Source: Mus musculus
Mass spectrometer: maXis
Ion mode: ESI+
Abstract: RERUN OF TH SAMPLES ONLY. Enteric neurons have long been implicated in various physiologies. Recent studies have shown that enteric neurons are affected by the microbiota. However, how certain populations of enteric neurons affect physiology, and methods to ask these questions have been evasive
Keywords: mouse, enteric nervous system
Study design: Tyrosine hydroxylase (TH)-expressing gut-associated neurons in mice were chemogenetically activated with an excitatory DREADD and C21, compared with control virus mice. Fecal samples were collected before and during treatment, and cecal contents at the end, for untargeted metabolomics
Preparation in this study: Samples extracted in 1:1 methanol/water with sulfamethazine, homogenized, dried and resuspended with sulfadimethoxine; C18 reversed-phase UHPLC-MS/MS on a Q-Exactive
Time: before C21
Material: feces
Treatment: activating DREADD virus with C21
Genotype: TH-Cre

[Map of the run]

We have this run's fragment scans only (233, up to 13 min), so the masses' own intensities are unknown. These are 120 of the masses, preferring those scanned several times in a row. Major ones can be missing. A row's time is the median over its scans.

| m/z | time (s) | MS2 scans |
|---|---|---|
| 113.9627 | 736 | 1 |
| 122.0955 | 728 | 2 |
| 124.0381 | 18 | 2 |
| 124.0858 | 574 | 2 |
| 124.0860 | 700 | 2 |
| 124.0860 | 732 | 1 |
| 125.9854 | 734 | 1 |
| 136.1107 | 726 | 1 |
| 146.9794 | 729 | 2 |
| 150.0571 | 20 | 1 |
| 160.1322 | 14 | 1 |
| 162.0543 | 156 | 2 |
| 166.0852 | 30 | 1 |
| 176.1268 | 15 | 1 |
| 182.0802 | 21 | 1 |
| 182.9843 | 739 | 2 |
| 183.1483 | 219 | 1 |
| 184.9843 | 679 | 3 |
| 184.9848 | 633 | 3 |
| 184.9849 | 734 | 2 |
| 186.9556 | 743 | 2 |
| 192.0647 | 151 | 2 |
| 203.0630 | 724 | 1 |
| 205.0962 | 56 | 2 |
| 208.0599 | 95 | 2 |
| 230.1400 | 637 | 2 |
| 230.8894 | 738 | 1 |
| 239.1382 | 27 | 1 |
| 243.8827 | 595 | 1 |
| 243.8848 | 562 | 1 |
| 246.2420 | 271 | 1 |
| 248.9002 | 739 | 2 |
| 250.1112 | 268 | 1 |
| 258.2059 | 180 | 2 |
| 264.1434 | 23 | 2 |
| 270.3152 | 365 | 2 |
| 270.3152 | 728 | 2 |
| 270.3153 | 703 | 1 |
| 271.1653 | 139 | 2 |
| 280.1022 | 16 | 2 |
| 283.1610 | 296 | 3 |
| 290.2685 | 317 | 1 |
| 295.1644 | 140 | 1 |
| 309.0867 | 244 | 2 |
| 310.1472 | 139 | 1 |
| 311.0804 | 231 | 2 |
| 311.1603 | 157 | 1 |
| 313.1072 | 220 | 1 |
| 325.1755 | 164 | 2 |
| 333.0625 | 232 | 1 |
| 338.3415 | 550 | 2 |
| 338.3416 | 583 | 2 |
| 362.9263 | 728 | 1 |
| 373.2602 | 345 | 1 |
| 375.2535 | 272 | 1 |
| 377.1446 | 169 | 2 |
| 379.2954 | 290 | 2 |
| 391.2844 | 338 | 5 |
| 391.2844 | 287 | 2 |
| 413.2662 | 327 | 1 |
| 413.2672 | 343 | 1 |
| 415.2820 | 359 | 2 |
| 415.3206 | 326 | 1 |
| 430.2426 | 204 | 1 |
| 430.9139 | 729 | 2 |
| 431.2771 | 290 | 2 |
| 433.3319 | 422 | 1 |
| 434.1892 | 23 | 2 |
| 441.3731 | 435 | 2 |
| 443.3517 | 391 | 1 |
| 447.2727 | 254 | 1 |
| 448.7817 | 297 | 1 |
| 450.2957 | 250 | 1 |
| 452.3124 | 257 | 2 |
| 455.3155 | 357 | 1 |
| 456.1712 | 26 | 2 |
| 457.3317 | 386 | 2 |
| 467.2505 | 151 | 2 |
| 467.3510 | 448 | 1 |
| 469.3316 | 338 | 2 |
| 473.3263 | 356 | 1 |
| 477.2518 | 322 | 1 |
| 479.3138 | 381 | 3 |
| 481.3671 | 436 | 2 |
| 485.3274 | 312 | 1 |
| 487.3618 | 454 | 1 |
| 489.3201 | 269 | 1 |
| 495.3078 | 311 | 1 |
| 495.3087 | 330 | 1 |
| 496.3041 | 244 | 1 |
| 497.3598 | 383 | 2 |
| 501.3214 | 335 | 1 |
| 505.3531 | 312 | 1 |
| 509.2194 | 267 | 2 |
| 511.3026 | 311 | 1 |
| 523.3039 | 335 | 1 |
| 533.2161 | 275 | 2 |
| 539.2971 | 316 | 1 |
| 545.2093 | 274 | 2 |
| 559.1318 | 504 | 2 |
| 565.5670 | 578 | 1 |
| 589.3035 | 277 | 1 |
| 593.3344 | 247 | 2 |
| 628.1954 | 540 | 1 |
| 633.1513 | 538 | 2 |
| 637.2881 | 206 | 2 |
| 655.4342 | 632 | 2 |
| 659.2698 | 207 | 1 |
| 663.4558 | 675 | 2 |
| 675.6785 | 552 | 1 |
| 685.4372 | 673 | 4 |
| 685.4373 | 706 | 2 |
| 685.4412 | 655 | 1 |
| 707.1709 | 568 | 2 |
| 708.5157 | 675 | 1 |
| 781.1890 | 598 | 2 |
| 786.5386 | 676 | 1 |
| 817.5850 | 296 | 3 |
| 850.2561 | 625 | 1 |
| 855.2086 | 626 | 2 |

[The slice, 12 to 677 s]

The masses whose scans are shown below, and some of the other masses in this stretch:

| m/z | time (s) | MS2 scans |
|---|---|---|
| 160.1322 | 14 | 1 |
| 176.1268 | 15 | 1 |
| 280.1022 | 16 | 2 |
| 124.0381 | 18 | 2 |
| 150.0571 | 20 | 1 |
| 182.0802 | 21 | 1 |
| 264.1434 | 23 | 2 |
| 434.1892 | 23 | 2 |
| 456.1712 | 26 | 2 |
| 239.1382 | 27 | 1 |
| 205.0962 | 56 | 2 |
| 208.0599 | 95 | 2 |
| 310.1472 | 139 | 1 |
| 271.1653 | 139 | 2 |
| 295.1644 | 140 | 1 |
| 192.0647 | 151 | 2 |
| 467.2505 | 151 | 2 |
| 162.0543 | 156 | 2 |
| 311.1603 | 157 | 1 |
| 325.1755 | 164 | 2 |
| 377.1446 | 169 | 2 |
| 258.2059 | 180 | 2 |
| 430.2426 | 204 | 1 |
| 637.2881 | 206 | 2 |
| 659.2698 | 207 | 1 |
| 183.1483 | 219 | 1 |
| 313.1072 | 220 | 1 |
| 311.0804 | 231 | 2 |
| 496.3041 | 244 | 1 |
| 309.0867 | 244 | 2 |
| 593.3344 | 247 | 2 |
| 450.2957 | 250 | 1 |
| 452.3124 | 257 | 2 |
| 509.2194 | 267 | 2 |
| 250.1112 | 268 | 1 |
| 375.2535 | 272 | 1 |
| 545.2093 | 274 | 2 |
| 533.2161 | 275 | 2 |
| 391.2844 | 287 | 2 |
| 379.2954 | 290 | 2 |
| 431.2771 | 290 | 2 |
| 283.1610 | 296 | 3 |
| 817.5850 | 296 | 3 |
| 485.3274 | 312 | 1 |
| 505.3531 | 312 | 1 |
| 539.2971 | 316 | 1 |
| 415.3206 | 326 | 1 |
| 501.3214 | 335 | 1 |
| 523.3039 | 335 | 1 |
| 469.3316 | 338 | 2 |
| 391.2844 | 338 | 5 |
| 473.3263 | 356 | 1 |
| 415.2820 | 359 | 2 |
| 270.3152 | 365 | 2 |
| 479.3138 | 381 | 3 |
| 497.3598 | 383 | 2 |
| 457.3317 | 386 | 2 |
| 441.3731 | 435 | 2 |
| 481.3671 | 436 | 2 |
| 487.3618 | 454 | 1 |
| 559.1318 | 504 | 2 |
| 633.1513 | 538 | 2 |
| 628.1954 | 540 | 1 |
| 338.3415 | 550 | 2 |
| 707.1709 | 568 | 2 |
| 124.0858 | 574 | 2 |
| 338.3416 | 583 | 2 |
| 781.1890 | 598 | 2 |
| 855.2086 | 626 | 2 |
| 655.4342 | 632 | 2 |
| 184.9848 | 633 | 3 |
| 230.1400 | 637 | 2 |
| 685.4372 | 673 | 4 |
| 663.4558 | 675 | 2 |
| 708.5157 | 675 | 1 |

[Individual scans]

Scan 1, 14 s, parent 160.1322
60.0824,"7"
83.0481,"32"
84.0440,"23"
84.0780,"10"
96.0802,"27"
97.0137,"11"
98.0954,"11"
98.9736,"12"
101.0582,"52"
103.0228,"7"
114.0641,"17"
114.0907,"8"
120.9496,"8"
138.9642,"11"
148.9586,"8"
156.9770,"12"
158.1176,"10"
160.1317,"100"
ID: Tentative composition C8H18NO2+.

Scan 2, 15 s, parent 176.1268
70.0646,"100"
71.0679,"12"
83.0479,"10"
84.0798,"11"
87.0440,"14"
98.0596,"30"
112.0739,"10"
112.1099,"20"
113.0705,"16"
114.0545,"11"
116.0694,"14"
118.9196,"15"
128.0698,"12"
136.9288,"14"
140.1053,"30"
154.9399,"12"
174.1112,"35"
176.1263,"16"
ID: Tentative composition C8H18NO3+.
Assigned peaks: m/z 70.0646 C4H8N+ | m/z 83.0479 C5H7O+ | m/z 84.0798 C5H10N+ (loss of C3H8O3) | m/z 87.0440 C4H7O2+ (loss of C4H11NO) | m/z 98.0596 C5H8NO+ | m/z 112.0739 C6H10NO+ | m/z 112.1099 C7H14N+ (loss of CH2O2 + H2O) | m/z 114.0545 C5H8NO2+ | m/z 116.0694 C5H10NO2+ (loss of C3H8O) | m/z 128.0698 C6H10NO2+ | m/z 140.1053 C8H14NO+ (loss of 2 H2O) | m/z 176.1263 C8H18NO3+ precursor

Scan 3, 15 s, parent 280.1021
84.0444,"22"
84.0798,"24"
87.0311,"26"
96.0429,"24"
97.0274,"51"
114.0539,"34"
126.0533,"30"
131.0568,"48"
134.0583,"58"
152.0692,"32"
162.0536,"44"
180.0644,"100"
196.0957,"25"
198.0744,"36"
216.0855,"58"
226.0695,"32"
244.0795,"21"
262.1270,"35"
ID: C10H18NO8+; most likely C10H17NO8 as [M+H]+. No structure assigned.
Assigned peaks: m/z 84.0444 C4H6NO+ | m/z 84.0798 C5H10N+ | m/z 96.0429 C5H6NO+ | m/z 97.0274 C5H5O2+ | m/z 114.0539 C5H8NO2+ | m/z 126.0533 C6H8NO2+ | m/z 134.0583 C8H8NO+ | m/z 152.0692 C8H10NO2+ | m/z 162.0536 C9H8NO2+ | m/z 180.0644 C9H10NO3+ | m/z 198.0744 C9H12NO4+ | m/z 216.0855 C9H14NO5+ (loss of CH2O2 + H2O) | m/z 226.0695 C10H12NO5+ (loss of 3 H2O) | m/z 244.0795 C10H14NO6+ (loss of 2 H2O)
Candidates for C10H17NO8 [M+H]+, with the chance of each: 0.07 O=C(O)CCC(NCC1(O)OCC(O)C1O)C(=O)O (in silico) | 0.04 O=C(O)CCC(NCC(=O)C(O)C(O)CO)C(=O)O (in silico) | 0.04 NC(CCC(=O)O)C(=O)OCC1OC(O)C(O)C1O | 0.85 none of these

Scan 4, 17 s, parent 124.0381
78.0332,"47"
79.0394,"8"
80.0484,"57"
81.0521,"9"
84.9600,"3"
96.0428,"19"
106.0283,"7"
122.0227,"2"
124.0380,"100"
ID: C6H5NO2, seen as [M+H]+. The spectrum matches nicotinic acid, c1ccncc1C(=O)O (MSI level 2). Could also be Isonicotinic acid (O=C(O)c1ccncc1).
Assigned peaks: m/z 78.0332 C5H4N+ (loss of CH2O2) | m/z 80.0484 C5H6N+ (loss of CO2) | m/z 96.0428 C5H6NO+ (loss of CO) | m/z 106.0283 C6H4NO+ (loss of H2O) | m/z 124.0380 C6H6NO2+ precursor

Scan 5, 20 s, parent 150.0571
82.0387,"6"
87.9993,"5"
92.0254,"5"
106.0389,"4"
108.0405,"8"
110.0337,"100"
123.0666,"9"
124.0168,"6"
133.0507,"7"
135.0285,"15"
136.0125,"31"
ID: Tentative composition C5H12NO2S+. This scan alone may not settle the call. Much of the strong signal is not assigned to this ion.

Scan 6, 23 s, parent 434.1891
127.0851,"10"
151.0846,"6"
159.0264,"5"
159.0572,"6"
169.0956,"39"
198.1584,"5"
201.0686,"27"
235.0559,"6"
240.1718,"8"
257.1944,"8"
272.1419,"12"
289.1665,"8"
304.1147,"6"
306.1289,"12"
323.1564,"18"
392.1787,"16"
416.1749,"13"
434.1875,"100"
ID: C17H32N5O4S2+; most likely C17H31N5O4S2 as [M+H]+. No structure assigned. This scan alone may not settle the call.
Assigned peaks: m/z 127.0851 C6H11N2O+ | m/z 151.0846 C8H11N2O+ | m/z 159.0572 C6H11N2OS+ | m/z 169.0956 C8H13N2O2+ | m/z 198.1584 C10H20N3O+ | m/z 257.1944 C12H25N4O2+ | m/z 272.1419 C12H22N3O2S+ | m/z 304.1147 C12H22N3O2S2+ | m/z 306.1289 C12H24N3O2S2+ | m/z 323.1564 C12H27N4O2S2+ | m/z 392.1787 C15H30N5O3S2+ (loss of C2H2O) | m/z 416.1749 C17H30N5O3S2+ (loss of H2O) | m/z 434.1875 C17H32N5O4S2+ precursor

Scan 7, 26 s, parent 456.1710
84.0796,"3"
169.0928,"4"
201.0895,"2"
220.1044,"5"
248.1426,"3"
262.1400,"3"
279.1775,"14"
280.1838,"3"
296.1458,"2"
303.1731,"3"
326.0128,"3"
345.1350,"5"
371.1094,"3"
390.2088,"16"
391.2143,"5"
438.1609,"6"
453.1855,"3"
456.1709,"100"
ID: Comes out with scan 6, and together they fit one molecule, C17H31N5O4S2, as [M+H]+ there and [M+Na]+ here. That would make the ion C17H31N5NaO4S2+.
Assigned peaks: m/z 84.0796 C5H10N+ | m/z 371.1094 C16H23N2O4S2+ | m/z 390.2088 C17H29N5NaO4+ (loss of H2S2) | m/z 438.1609 C17H29N5NaO3S2+ (loss of H2O) | m/z 456.1709 C17H31N5NaO4S2+ precursor

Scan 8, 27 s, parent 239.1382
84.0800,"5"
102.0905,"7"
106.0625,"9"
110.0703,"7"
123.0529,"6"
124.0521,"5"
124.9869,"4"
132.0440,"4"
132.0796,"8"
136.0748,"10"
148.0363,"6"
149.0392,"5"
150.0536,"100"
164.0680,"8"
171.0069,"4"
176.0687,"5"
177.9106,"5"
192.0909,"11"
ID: C12H19N2O3+; most likely C12H18N2O3 as [M+H]+. No structure assigned.
Assigned peaks: m/z 84.0800 C5H10N+ | m/z 102.0905 C5H12NO+ | m/z 106.0625 C7H8N+ | m/z 123.0529 C6H7N2O+ | m/z 132.0796 C9H10N+ | m/z 136.0748 C8H10NO+ | m/z 150.0536 C8H8NO2+ (loss of C4H11NO) | m/z 164.0680 C9H10NO2+ (loss of C3H9NO) | m/z 176.0687 C10H10NO2+

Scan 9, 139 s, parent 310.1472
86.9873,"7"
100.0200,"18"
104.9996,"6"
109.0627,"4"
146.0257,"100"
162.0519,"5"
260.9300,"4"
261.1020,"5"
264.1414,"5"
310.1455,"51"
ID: Tentative composition C16H24NO3S+.
Assigned peaks: m/z 86.9873 C3H3OS+ | m/z 100.0200 C4H6NS+ | m/z 104.9996 C3H5O2S+ | m/z 109.0627 C7H9O+ | m/z 146.0257 C5H8NO2S+ | m/z 162.0519 C9H8NO2+ | m/z 264.1414 C15H22NOS+ (loss of CH2O2) | m/z 310.1455 C16H24NO3S+ precursor
Candidates for C16H23NO3S [M+H]+, with the chance of each: 0.10 CCC(C)(C)c1ccc(OCC2NC(C(=O)O)CS2)cc1 | 0.08 Cc1ccc(C(C)(C)C)c(OCC2NC(C(=O)O)CS2)c1 | 0.82 none of these

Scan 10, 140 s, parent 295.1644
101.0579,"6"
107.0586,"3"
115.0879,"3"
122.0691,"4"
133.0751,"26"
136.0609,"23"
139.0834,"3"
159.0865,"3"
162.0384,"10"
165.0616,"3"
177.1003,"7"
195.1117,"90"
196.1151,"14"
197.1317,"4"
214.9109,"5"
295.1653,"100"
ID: Tentative composition C15H23N2O4+.
Assigned peaks: m/z 101.0579 C5H9O2+ | m/z 133.0751 C8H9N2+ | m/z 136.0609 C4H10NO4+ | m/z 177.1003 C10H13N2O+ | m/z 195.1117 C10H15N2O2+ | m/z 295.1653 C15H23N2O4+ precursor

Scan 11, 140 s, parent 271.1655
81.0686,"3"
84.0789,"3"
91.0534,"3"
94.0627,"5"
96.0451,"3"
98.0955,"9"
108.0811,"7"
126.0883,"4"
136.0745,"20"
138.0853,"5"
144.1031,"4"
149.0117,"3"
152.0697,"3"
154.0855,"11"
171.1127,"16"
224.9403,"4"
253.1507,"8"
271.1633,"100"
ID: C13H23N2O4+; most likely C13H22N2O4 as [M+H]+. No structure assigned.
Assigned peaks: m/z 81.0686 C6H9+ | m/z 84.0789 C5H10N+ | m/z 91.0534 C7H7+ | m/z 94.0627 C6H8N+ | m/z 96.0451 C5H6NO+ | m/z 98.0955 C6H12N+ | m/z 108.0811 C7H10N+ | m/z 126.0883 C7H12NO+ | m/z 136.0745 C8H10NO+ | m/z 152.0697 C8H10NO2+ | m/z 154.0855 C8H12NO2+ | m/z 171.1127 C8H15N2O2+ | m/z 253.1507 C13H21N2O3+ (loss of H2O) | m/z 271.1633 C13H23N2O4+ precursor
Candidates for C13H22N2O4 [M+H]+, with the chance of each: 0.10 O=C(O)CCCCN=CCC=NCCCCC(=O)O (in silico) | 0.90 none of these

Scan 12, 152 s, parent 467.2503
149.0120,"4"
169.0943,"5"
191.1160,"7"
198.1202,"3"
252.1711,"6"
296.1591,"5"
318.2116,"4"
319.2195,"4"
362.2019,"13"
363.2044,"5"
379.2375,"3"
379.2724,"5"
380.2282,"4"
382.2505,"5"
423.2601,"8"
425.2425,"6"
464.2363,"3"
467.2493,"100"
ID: C22H35N4O7+; most likely C22H34N4O7 as [M+H]+. No structure assigned. Class: Carboxylic acids and derivatives. This scan alone may not settle the call.
Assigned peaks: m/z 169.0943 C8H13N2O2+ | m/z 191.1160 C11H15N2O+ | m/z 198.1202 C9H16N3O2+ | m/z 319.2195 C15H31N2O5+ | m/z 362.2019 C19H28N3O4+ | m/z 423.2601 C21H35N4O5+ (loss of CO2) | m/z 467.2493 C22H35N4O7+ precursor
Candidates for C22H34N4O7 [M+H]+, with the chance of each: 0.11 CC(=O)NC(CCCCN=c1ccn(CCCCC(NC(C)=O)C(=O)O)c(C)c1O)C(=O)O | 0.89 none of these

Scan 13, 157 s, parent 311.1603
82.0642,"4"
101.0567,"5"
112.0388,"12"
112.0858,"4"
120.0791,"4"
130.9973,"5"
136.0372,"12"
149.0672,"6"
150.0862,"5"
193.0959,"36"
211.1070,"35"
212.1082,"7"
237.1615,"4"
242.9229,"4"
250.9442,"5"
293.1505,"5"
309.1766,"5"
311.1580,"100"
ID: Tentative composition C15H23N2O5+.
Assigned peaks: m/z 82.0642 C5H8N+ | m/z 112.0388 C5H6NO2+ | m/z 120.0791 C8H10N+ | m/z 130.9973 C4H3O5+ | m/z 136.0372 C7H6NO2+ | m/z 193.0959 C10H13N2O2+ | m/z 211.1070 C10H15N2O3+ | m/z 311.1580 C15H23N2O5+ precursor

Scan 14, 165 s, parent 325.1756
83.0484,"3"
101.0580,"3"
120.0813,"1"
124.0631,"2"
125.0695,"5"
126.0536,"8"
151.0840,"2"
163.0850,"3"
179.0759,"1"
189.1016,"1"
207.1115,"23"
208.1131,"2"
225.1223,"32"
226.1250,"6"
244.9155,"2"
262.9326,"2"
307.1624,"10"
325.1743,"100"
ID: C16H25N2O5+; most likely C16H24N2O5 as [M+H]+. No structure assigned. This scan alone may not settle the call.
Assigned peaks: m/z 83.0484 C5H7O+ | m/z 101.0580 C5H9O2+ | m/z 120.0813 C8H10N+ | m/z 125.0695 C6H9N2O+ | m/z 126.0536 C6H8NO2+ | m/z 151.0840 C8H11N2O+ | m/z 163.0850 C9H11N2O+ | m/z 189.1016 C11H13N2O+ | m/z 207.1115 C11H15N2O2+ | m/z 225.1223 C11H17N2O3+ | m/z 307.1624 C16H23N2O4+ (loss of H2O) | m/z 325.1743 C16H25N2O5+ precursor

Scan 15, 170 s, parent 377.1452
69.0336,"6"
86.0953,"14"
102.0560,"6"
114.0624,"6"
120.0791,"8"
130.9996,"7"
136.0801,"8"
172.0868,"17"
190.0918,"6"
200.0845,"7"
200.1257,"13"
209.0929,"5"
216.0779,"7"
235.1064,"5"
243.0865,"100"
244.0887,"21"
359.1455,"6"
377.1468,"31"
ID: Tentative: Riboflavin (C17H20N4O6, [M+H]+), Cc1cc2nc3c(=O)[nH]c(=O)nc-3n(CC(O)C(O)C(O)CO)c2cc1C, or a close isomer.
Assigned peaks: m/z 69.0336 C4H5O+ | m/z 200.0845 C4H14N3O6+ | m/z 216.0779 C16H10N+

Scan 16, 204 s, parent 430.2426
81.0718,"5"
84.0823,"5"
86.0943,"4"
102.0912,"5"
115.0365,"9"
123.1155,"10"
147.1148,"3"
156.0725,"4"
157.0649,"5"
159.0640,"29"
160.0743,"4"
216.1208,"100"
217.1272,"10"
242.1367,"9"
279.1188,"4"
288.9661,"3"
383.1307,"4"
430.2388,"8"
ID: [M+H]+ of C21H35NO8, probably COC(=O)CCC(=O)OCCN1C(C)(C)CC(OC(=O)CCC(=O)OC)CC1(C)C.
Assigned peaks: m/z 102.0912 C5H12NO+ | m/z 115.0365 C5H7O3+ (piece *C(=O)CCC(=O)OC) | m/z 123.1155 C9H15+ | m/z 157.0649 C11H9O+ | m/z 159.0640 C7H11O4+ (piece *CCOC(=O)CCC(=O)OC) | m/z 216.1208 C10H18NO4+ | m/z 242.1367 C12H20NO4+ | m/z 430.2388 C21H36NO8+ precursor
Candidates for C21H35NO8 [M+H]+, with the chance of each: 0.76 COC(=O)CCC(=O)OCCN1C(C)(C)CC(OC(=O)CCC(=O)OC)CC1(C)C | 0.24 none of these

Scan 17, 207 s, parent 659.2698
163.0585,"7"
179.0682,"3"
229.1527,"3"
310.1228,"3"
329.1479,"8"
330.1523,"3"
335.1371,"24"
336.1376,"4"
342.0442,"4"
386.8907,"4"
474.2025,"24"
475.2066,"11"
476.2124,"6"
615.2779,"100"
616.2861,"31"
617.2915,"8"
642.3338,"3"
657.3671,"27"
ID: C33H40N4NaO9+; most likely C33H40N4O9 as [M+Na]+. No structure assigned. Another ion of the same compound would help confirm this.
Assigned peaks: m/z 615.2779 C32H40N4NaO7+ (loss of CO2)

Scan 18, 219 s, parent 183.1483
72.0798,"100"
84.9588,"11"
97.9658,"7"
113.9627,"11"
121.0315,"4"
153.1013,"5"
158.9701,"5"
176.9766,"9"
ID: Tentative composition C10H19N2O+.
Assigned peaks: m/z 72.0798 C4H10N+ | m/z 153.1013 C8H13N2O+ (loss of C2H6)

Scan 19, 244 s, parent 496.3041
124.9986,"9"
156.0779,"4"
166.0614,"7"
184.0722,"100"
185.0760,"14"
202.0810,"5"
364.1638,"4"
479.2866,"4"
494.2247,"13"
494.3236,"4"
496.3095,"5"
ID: Tentatively the lipid PC 15:0 (C23H46NO8P, [M+H]+).
Assigned peaks: m/z 124.9986 C2H6O4P+ | m/z 166.0614 C5H13NO3P+ | m/z 202.0810 C5H17NO5P+

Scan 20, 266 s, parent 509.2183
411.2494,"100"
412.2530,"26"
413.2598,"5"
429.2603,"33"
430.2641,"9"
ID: C24H38NaO8S+; most likely C24H38O8S as [M+Na]+. No structure assigned. Class: Steroids and steroid derivatives.
Assigned peaks: m/z 411.2494 C24H36NaO4+ (loss of H2O4S) | m/z 413.2598 C24H38NaO4+ (loss of O4S) | m/z 429.2603 C24H38NaO5+ (loss of SO3)
Candidates for C24H38O8S [M+Na]+, with the chance of each: 0.13 CC(CCC(=O)O)C1CCC2C3C(O)CC4CC(OS(=O)(=O)O)CCC4(C)C3CC(=O)C12C (in silico) | 0.13 CC(CCC(=O)O)C1CCC2C3C(OS(=O)(=O)O)CC4CC(=O)CCC4(C)C3CC(O)C12C | 0.03 CC(CCC(=O)O)C1CCC2C3C(=O)CC4CC(O)CCC4(C)C3CC(OS(=O)(=O)O)C12C (in silico) | 0.71 none of these

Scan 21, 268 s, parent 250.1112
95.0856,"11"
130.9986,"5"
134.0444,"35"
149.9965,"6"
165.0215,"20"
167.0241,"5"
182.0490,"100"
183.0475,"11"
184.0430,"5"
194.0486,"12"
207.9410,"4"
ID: C11H16N5S+; most likely C11H15N5S as [M+H]+. No structure assigned. Class: Imidazopyrimidines.
Assigned peaks: m/z 95.0856 C7H11+ | m/z 134.0444 C5H4N5+ | m/z 165.0215 C6H5N4S+ (loss of C5H11N) | m/z 182.0490 C6H8N5S+ (loss of C5H8) | m/z 194.0486 C7H8N5S+ (loss of C4H8)
Candidates for C11H15N5S [M+H]+, with the chance of each: 0.34 N-(3-methylbut-2-enyl)-2-methylsulfanyl-7H-purin-6-amine, CSc1nc(NCC=C(C)C)c2[nH]cnc2n1 | 0.66 none of these

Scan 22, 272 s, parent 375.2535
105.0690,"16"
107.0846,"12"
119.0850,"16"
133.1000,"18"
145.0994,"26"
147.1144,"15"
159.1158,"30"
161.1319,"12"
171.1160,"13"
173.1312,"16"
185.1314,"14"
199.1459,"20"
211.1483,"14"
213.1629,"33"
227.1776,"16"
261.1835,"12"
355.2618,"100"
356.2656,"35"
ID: Ion formula C23H35O4+; adduct and structure open.
Assigned peaks: m/z 105.0690 C8H9+ | m/z 107.0846 C8H11+ | m/z 119.0850 C9H11+ | m/z 133.1000 C10H13+ | m/z 145.0994 C11H13+ | m/z 147.1144 C11H15+ | m/z 159.1158 C12H15+ | m/z 161.1319 C12H17+ | m/z 171.1160 C13H15+ | m/z 173.1312 C13H17+ | m/z 185.1314 C14H17+ | m/z 199.1459 C15H19+ | m/z 211.1483 C16H19+ | m/z 213.1629 C16H21+ | m/z 227.1776 C17H23+ | m/z 261.1835 C17H25O2+
Candidates, with the chance of each: 0.08 CC(CC(=O)O)C1C(O)CC2C3C(O)CC4CC(O)CCC4(C)C3CC(O)C21C as [M+H-2H2O]+ (in silico) | 0.07 CC(CC(=O)O)C1CCC2C3C(O)CC4CC(=O)CCC4(C)C3CC(O)C12C as [M+H-H2O]+ | 0.06 CC(CC(=O)O)C1CCC2C3C(O)CC4CC(O)CC(O)C4(C)C3CC(O)C12C as [M+H-2H2O]+ (in silico) | 0.79 none of these

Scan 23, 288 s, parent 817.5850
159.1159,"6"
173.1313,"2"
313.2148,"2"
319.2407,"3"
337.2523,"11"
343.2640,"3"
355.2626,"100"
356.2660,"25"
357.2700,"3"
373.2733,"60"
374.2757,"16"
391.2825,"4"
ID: Ion formula C48H81O10+; adduct and structure open. Class: Steroids and steroid derivatives.
Assigned peaks: m/z 159.1159 C12H15+ | m/z 355.2626 C24H35O2+ | m/z 373.2733 C24H37O3+

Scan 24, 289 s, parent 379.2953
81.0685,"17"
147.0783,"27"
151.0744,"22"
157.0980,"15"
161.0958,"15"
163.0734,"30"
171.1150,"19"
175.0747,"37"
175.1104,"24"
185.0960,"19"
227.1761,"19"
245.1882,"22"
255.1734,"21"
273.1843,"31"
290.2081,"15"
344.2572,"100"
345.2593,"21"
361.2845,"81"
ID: C22H39N2O3+; most likely C22H38N2O3 as [M+H]+. No structure assigned.
Assigned peaks: m/z 81.0685 C6H9+ | m/z 147.0783 C10H11O+ | m/z 151.0744 C9H11O2+ | m/z 157.0980 C12H13+ | m/z 161.0958 C11H13O+ | m/z 163.0734 C10H11O2+ | m/z 171.1150 C13H15+ | m/z 175.0747 C11H11O2+ | m/z 175.1104 C12H15O+ | m/z 185.0960 C13H13O+ | m/z 245.1882 C17H25O+ | m/z 290.2081 C18H28NO2+ (loss of C4H11NO) | m/z 344.2572 C22H34NO2+ (loss of H2O + NH3) | m/z 361.2845 C22H37N2O2+ (loss of H2O)

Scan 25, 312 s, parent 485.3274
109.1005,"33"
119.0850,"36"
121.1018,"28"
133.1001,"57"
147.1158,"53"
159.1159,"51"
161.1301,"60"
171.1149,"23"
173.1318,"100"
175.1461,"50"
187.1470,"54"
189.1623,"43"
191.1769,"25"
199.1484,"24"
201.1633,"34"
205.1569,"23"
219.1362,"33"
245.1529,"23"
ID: C30H45O5+; most likely C30H44O5 as [M+H]+. No structure assigned. Class: Prenol lipids.
Assigned peaks: m/z 109.1005 C8H13+ | m/z 119.0850 C9H11+ | m/z 121.1018 C9H13+ | m/z 133.1001 C10H13+ | m/z 147.1158 C11H15+ | m/z 159.1159 C12H15+ | m/z 161.1301 C12H17+ | m/z 171.1149 C13H15+ | m/z 173.1318 C13H17+ | m/z 175.1461 C13H19+ | m/z 187.1470 C14H19+ | m/z 189.1623 C14H21+ | m/z 191.1769 C14H23+ | m/z 199.1484 C15H19+ | m/z 201.1633 C15H21+ | m/z 205.1569 C14H21O+ | m/z 219.1362 C14H19O2+ | m/z 245.1529 C16H21O2+

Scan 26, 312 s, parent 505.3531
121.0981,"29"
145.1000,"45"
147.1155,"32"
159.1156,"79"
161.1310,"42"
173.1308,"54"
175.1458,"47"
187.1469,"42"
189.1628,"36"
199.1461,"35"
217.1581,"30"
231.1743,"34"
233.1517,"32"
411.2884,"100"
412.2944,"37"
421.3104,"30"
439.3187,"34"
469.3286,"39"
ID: C30H49O6+; most likely C30H48O6 as [M+H]+. No structure assigned. Class: Prenol lipids.
Assigned peaks: m/z 145.1000 C11H13+ | m/z 147.1155 C11H15+ | m/z 159.1156 C12H15+ | m/z 161.1310 C12H17+ | m/z 173.1308 C13H17+ | m/z 175.1458 C13H19+ | m/z 187.1469 C14H19+ | m/z 189.1628 C14H21+ | m/z 199.1461 C15H19+ | m/z 217.1581 C15H21O+ | m/z 231.1743 C16H23O+ | m/z 233.1517 C15H21O2+ | m/z 411.2884 C27H39O3+ | m/z 421.3104 C29H41O2+ | m/z 439.3187 C29H43O3+ | m/z 469.3286 C30H45O4+ (loss of 2 H2O)
Candidates for C30H48O6 [M+H]+, with the chance of each: 0.11 Myrianthic acid, CC1CCC2(C(=O)O)CCC3(C)C(=CCC4C5(C)CC(O)C(O)C(C)(CO)C5CCC43C)C2C1(C)O | 0.03 1,2,3,19-Tetrahydroxyurs-12-en-28-oic acid, CC1CCC2(C(=O)O)CCC3(C)C(=CCC4C5(C)C(O)C(O)C(O)C(C)(C)C5CCC43C)C2C1(C)O | 0.86 none of these

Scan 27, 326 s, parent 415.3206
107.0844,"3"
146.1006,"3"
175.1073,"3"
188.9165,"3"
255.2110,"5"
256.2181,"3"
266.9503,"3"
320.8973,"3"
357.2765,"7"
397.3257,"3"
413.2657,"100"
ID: Tentative composition C27H43O3+. The call may need more than this one scan. Much of the strong signal is not assigned to this ion.

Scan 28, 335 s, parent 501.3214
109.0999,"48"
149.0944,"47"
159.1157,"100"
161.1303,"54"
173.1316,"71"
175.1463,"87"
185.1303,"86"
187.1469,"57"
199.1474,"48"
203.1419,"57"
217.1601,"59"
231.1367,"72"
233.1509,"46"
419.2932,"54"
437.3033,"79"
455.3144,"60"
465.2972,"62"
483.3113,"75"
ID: Ion formula C30H45O6+; adduct and structure open.
Assigned peaks: m/z 109.0999 C8H13+ | m/z 149.0944 C10H13O+ | m/z 159.1157 C12H15+ | m/z 161.1303 C12H17+ | m/z 173.1316 C13H17+ | m/z 175.1463 C13H19+ | m/z 185.1303 C14H17+ | m/z 187.1469 C14H19+ | m/z 199.1474 C15H19+ | m/z 203.1419 C14H19O+ | m/z 231.1367 C15H19O2+ | m/z 233.1509 C15H21O2+ | m/z 419.2932 C29H39O2+ | m/z 437.3033 C29H41O3+ (loss of CH2O2 + H2O) | m/z 455.3144 C29H43O4+ (loss of CH2O2) | m/z 465.2972 C30H41O4+ (loss of 2 H2O) | m/z 483.3113 C30H43O5+ (loss of H2O)

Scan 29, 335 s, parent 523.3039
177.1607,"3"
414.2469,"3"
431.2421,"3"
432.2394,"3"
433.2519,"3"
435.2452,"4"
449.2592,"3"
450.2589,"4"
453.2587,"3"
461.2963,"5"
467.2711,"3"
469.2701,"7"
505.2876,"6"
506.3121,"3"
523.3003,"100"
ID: C30H44NaO6+; most likely C30H44O6 as [M+Na]+. No structure assigned. Another ion of the same compound would help confirm this.
Assigned peaks: m/z 431.2421 C25H35O6+ (loss of C5H9Na) | m/z 461.2963 C29H42NaO3+ (loss of CH2O3) | m/z 505.2876 C30H42NaO5+ (loss of H2O) | m/z 523.3003 C30H44NaO6+ precursor

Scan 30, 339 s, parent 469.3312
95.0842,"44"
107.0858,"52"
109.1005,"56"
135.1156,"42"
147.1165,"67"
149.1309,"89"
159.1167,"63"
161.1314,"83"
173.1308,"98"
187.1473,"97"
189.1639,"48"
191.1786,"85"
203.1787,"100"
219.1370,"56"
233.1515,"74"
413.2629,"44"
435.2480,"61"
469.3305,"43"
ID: Ion formula C30H45O4+; adduct and structure open. Class: Prenol lipids.
Assigned peaks: m/z 95.0842 C7H11+ | m/z 107.0858 C8H11+ | m/z 109.1005 C8H13+ | m/z 135.1156 C10H15+ | m/z 147.1165 C11H15+ | m/z 149.1309 C11H17+ | m/z 159.1167 C12H15+ | m/z 161.1314 C12H17+ | m/z 173.1308 C13H17+ | m/z 187.1473 C14H19+ | m/z 189.1639 C14H21+ | m/z 191.1786 C14H23+ | m/z 203.1787 C15H23+ | m/z 219.1370 C14H19O2+ | m/z 233.1515 C15H21O2+ | m/z 413.2629 C26H37O4+ (loss of C4H8) | m/z 469.3305 C30H45O4+ precursor

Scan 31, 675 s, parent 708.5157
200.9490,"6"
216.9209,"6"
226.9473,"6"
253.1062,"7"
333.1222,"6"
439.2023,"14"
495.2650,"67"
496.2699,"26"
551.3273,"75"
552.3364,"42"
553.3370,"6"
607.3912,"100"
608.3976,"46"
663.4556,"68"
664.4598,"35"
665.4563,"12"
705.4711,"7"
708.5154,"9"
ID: Neutral losses: C2H7N to 663.4556. Ranked ion formulas (unconfirmed): C37H75NO9P+, score 0.32.

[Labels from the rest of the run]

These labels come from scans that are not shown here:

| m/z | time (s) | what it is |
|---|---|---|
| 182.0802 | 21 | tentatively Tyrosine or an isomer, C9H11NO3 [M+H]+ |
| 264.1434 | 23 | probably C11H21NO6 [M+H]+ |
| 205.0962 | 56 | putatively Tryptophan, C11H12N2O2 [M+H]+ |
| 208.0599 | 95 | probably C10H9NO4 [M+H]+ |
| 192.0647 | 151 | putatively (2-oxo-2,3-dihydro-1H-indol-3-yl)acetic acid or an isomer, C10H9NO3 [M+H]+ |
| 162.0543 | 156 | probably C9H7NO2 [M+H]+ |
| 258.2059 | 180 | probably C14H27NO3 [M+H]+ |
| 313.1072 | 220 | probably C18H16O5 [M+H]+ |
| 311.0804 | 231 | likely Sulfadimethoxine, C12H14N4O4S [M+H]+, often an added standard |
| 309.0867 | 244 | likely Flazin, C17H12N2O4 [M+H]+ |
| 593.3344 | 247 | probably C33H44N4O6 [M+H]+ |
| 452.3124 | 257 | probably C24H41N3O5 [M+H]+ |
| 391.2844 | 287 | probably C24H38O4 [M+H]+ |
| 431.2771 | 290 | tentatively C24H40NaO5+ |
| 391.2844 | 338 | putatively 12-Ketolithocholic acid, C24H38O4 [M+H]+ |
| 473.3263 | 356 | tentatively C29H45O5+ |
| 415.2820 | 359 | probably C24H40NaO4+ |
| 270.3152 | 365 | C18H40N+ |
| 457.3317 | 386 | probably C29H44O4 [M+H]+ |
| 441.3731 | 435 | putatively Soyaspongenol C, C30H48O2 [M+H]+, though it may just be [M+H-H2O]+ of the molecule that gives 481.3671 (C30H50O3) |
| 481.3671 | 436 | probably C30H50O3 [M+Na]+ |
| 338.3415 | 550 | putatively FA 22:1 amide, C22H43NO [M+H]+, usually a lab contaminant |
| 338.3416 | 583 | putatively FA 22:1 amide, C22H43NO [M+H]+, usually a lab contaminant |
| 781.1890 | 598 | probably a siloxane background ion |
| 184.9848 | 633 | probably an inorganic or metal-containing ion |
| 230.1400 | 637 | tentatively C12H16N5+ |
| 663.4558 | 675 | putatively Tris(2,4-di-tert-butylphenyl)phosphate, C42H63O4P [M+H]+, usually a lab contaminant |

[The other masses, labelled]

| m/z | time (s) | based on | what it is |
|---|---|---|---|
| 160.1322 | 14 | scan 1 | tentatively C8H18NO2+ |
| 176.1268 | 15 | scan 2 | tentatively C8H18NO3+ |
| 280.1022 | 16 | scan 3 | probably C10H17NO8 [M+H]+ |
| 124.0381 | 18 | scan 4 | putatively nicotinic acid or an isomer, C6H5NO2 [M+H]+ |
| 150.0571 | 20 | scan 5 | tentatively C5H12NO2S+ (the spectrum may be mixed) |
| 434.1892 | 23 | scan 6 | probably C17H31N5O4S2 [M+H]+ |
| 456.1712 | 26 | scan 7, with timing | probably [M+Na]+ of the molecule that gives 434.1892 (C17H31N5O4S2) |
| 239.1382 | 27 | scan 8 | probably C12H18N2O3 [M+H]+ |
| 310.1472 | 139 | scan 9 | tentatively C16H24NO3S+ |
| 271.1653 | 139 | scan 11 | probably C13H22N2O4 [M+H]+ |
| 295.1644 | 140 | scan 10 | tentatively C15H23N2O4+ |
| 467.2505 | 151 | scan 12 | probably C22H34N4O7 [M+H]+ |
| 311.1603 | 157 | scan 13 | tentatively C15H23N2O5+ |
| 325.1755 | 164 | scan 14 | probably C16H24N2O5 [M+H]+ |
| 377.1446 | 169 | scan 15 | tentatively Riboflavin or an isomer, C17H20N4O6 [M+H]+ |
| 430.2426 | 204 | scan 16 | likely COC(=O)CCC(=O)OCCN1C(C)(C)CC(OC(=O)CCC(=O)OC)CC1(C)C, C21H35NO8 [M+H]+, usually a lab contaminant |
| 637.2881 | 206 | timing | probably [M+H]+ of the molecule that gives 659.2698 (C33H40N4O9) |
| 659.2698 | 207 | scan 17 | probably C33H40N4O9 [M+Na]+ |
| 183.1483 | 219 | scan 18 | tentatively C10H19N2O+ |
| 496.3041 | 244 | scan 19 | tentatively PC 15:0, C23H46NO8P [M+H]+ |
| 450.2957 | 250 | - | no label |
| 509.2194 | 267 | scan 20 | probably C24H38O8S [M+Na]+ |
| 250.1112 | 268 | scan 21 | probably C11H15N5S [M+H]+ |
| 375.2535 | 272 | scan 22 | C23H35O4+ |
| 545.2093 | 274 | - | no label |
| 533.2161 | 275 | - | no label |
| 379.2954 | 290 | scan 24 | probably C22H38N2O3 [M+H]+ |
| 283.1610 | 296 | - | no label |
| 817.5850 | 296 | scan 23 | C48H81O10+ |
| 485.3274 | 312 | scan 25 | probably C30H44O5 [M+H]+ |
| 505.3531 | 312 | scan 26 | probably C30H48O6 [M+H]+ |
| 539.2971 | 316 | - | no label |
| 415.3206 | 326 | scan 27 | tentatively C27H43O3+ (the spectrum may be mixed) |
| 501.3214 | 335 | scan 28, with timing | probably [M+H]+ of the molecule that gives 523.3039 (C30H44O6) |
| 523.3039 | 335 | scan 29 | probably C30H44O6 [M+Na]+ |
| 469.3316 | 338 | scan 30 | C30H45O4+ |
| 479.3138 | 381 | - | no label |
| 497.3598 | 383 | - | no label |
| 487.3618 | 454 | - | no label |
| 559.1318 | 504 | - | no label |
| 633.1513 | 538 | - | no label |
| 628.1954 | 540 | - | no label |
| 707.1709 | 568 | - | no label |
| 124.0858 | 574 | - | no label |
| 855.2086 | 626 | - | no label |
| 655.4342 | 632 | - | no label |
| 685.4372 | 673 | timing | probably [M+Na]+ of the molecule that gives 663.4558 (putatively Tris(2,4-di-tert-butylphenyl)phosphate), usually a lab contaminant |
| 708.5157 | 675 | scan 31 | no label |

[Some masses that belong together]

- At 23 s, 2 masses probably come from one molecule, C17H31N5O4S2: 434.1892 [M+H]+ and 456.1712 [M+Na]+.
- At 207 s, 2 masses probably come from one molecule, C33H40N4O9: 659.2698 [M+Na]+ and 637.2881 [M+H]+.
- At 335 s, 2 masses probably come from one molecule, C30H44O6: 523.3039 [M+Na]+ and 501.3214 [M+H]+.
- At 675 s, 2 masses probably come from one molecule, putatively Tris(2,4-di-tert-butylphenyl)phosphate (C42H63O4P), usually a lab contaminant: 663.4558 [M+H]+ and 685.4372 [M+Na]+.